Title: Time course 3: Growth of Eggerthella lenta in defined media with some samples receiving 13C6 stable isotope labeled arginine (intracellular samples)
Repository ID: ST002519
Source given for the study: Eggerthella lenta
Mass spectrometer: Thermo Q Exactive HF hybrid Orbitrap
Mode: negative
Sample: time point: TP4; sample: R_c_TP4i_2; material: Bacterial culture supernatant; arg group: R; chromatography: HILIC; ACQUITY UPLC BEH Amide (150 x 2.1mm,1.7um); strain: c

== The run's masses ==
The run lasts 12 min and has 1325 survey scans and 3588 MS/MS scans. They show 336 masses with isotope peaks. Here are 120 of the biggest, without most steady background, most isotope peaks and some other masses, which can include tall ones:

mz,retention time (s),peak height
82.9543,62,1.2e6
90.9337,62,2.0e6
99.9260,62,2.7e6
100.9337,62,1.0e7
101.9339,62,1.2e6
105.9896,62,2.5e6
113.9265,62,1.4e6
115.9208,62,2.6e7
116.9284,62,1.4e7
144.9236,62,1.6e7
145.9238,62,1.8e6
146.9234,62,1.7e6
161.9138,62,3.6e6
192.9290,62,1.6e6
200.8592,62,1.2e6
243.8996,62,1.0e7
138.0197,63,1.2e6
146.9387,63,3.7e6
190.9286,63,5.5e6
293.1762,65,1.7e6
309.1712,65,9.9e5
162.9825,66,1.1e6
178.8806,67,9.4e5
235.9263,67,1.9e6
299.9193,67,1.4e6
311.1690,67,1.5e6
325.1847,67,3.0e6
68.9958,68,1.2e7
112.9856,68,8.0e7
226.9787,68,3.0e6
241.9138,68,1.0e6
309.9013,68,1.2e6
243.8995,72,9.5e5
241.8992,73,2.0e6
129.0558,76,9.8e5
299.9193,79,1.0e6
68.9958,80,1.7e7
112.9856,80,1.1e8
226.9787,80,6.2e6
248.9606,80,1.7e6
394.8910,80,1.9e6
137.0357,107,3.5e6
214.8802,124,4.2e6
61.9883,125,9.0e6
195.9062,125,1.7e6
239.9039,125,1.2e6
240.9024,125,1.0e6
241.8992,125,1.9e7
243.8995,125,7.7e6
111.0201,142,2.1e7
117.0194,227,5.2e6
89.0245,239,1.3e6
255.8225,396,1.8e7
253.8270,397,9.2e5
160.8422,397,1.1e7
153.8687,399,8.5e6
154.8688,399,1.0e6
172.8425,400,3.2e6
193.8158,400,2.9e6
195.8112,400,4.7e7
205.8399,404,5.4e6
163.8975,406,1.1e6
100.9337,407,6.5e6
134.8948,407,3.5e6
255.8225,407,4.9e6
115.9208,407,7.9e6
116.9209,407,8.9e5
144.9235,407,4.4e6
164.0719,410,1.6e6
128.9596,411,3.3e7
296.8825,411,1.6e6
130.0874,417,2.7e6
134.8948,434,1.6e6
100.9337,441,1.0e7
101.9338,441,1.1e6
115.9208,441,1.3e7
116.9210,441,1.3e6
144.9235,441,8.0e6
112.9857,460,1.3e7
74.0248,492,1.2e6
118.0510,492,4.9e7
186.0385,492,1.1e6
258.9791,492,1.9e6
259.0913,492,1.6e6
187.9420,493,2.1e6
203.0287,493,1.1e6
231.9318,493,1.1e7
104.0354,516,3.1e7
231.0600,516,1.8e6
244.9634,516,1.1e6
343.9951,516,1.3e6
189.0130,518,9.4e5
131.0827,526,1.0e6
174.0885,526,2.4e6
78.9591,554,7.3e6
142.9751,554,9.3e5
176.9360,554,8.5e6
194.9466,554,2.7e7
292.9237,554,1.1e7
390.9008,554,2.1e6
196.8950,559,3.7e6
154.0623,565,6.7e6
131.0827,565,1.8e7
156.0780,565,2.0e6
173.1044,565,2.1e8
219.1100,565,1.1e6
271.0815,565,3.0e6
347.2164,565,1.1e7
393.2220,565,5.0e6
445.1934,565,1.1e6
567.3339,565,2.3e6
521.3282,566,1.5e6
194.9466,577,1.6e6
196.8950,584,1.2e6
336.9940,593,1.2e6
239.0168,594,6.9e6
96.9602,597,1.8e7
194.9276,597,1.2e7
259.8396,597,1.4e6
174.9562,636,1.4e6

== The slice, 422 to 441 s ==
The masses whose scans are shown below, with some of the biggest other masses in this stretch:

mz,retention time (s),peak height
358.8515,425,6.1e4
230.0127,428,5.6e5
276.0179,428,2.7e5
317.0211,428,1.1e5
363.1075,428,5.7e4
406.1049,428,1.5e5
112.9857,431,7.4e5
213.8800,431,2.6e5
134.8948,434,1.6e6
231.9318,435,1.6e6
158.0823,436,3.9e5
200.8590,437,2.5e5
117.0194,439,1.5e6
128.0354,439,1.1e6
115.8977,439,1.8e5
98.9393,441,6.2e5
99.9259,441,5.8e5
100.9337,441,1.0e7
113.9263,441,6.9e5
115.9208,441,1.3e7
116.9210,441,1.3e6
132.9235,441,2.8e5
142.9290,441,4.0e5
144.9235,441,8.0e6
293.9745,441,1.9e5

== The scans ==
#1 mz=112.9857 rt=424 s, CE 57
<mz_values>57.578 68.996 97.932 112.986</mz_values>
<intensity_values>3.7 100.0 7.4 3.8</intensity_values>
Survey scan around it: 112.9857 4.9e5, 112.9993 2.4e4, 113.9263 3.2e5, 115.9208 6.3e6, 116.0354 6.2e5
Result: Precursor loses CO2 to 68.996. [M-H]- of C2HF3O2, probably Trifluoroacetic acid, O=C(O)C(F)(F)F. Confidence 0.82. Likely class: Carboxylic acids and derivatives.
Possible structures for C2HF3O2 [M-H]- (probability):
- Trifluoroacetic acid, O=C(O)C(F)(F)F 0.82
- other 0.18

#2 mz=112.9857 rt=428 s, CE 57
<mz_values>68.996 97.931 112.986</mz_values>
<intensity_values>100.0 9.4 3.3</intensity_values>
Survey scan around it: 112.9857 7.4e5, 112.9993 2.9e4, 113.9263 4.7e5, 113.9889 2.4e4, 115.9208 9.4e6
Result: Precursor loses CO2 to 68.996. [M-H]- of C2HF3O2, probably Trifluoroacetic acid, O=C(O)C(F)(F)F. Confidence 0.82. Likely class: Carboxylic acids and derivatives.
Possible structures for C2HF3O2 [M-H]- (probability):
- Trifluoroacetic acid, O=C(O)C(F)(F)F 0.82
- other 0.18

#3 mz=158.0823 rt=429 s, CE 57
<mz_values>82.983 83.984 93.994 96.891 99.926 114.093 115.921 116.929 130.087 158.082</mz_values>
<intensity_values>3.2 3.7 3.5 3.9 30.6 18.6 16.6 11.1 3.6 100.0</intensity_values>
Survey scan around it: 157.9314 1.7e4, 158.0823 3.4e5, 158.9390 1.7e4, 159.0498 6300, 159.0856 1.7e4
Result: Reads as inorganic or metal-containing ion. Confidence 0.80.

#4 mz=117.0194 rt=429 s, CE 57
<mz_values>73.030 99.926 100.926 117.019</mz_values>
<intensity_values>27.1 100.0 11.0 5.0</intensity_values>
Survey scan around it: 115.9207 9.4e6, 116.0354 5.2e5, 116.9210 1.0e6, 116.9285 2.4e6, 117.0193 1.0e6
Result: [M-H]- of C4H6O4, probably Succinic acid, O=C(O)CCC(=O)O. The spectrum may be mixed.

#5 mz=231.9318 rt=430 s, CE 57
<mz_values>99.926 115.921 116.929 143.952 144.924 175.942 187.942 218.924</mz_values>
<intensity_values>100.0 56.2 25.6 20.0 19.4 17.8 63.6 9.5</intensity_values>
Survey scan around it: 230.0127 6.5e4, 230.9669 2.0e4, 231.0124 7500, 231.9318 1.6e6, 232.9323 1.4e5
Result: Reads as inorganic or metal-containing ion. Confidence 0.80.

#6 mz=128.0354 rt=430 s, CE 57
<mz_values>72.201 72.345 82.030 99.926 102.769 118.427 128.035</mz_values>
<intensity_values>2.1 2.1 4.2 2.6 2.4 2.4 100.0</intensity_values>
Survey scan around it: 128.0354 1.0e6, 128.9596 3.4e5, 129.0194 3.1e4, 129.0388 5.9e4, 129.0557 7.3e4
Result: Precursor loses CH2O2 to 82.030. Ion formula C5H6NO3-; adduct and structure open. A better scan would help confirm this.

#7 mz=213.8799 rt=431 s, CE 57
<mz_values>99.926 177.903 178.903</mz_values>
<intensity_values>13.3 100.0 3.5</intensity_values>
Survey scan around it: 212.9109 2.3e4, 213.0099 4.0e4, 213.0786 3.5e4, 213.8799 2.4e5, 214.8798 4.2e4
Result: Reads as inorganic or metal-containing ion. Confidence 0.80.

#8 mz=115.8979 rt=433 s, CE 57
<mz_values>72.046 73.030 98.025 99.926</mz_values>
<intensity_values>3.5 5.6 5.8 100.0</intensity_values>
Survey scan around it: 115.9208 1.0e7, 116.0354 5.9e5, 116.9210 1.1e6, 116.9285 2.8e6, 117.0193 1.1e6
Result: No confident formula. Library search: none. The spectrum may be mixed.

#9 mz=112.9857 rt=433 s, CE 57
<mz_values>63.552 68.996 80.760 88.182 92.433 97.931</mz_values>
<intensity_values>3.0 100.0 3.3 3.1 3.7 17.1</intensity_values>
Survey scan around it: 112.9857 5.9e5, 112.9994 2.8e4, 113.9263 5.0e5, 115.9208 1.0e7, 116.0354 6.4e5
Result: Precursor loses CO2 to 68.996. [M-H]- of C2HF3O2, probably Trifluoroacetic acid, O=C(O)C(F)(F)F. Confidence 0.82. Likely class: Carboxylic acids and derivatives.
Possible structures for C2HF3O2 [M-H]- (probability):
- Trifluoroacetic acid, O=C(O)C(F)(F)F 0.82
- other 0.18

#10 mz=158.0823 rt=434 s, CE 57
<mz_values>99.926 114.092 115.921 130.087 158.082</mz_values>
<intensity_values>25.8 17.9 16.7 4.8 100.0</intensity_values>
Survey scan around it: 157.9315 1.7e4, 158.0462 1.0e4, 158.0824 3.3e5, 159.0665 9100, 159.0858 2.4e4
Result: Reads as inorganic or metal-containing ion. Confidence 0.80.

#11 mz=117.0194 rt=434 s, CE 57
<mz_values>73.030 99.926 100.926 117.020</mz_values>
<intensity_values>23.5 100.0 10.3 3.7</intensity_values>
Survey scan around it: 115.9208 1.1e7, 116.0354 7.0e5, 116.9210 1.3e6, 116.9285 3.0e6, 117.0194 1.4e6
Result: Ion formula C4H5O4-; adduct and structure open. The spectrum may be mixed.

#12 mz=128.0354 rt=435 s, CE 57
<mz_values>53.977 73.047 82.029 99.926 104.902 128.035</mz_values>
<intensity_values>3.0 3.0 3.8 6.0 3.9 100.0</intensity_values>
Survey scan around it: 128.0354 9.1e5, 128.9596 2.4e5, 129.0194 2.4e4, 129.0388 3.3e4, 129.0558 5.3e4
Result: Precursor loses CH2O2 to 82.029. Ion formula C5H6NO3-; adduct and structure open.

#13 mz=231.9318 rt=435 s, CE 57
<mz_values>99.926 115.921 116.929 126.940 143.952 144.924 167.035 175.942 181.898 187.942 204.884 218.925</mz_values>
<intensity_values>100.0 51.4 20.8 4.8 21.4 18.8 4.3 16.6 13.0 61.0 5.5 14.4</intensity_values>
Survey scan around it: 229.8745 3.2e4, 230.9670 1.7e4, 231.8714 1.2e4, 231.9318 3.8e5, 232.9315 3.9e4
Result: Reads as inorganic or metal-containing ion. Confidence 0.80.

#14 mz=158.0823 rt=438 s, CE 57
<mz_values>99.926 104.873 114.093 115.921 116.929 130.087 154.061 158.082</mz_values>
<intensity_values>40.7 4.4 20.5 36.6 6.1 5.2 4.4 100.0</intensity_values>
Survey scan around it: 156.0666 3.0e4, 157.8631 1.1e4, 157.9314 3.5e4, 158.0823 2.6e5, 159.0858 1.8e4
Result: Reads as inorganic or metal-containing ion. Confidence 0.80.

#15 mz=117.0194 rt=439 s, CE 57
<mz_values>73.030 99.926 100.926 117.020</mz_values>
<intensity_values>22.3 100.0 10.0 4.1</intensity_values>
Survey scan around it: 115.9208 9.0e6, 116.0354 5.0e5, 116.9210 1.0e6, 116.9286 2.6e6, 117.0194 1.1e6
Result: Ion formula C4H5O4-; adduct and structure open. The spectrum may be mixed.

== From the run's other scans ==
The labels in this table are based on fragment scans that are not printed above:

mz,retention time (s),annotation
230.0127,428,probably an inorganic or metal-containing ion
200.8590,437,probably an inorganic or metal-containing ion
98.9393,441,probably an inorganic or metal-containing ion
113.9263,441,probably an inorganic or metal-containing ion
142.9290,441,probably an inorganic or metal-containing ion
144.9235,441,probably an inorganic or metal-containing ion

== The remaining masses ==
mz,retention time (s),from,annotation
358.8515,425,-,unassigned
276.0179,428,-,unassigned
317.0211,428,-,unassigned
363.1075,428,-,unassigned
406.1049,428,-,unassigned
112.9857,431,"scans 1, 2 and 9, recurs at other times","likely Trifluoroacetic acid, C2HF3O2 [M-H]-, usually a lab contaminant (perhaps background, or a peak's tail)"
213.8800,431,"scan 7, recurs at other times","probably an inorganic or metal-containing ion (perhaps background, or a peak's tail)"
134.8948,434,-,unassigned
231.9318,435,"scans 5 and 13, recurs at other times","probably an inorganic or metal-containing ion (perhaps background, or a peak's tail)"
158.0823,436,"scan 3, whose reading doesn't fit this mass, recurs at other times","unassigned (perhaps background, or a peak's tail)"
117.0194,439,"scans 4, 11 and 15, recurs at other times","likely Succinic acid, C4H6O4 [M-H]- (the spectrum may be mixed) (perhaps background, or a peak's tail)"
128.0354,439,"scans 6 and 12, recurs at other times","probably C5H6NO3- (perhaps background, or a peak's tail)"
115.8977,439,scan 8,unassigned
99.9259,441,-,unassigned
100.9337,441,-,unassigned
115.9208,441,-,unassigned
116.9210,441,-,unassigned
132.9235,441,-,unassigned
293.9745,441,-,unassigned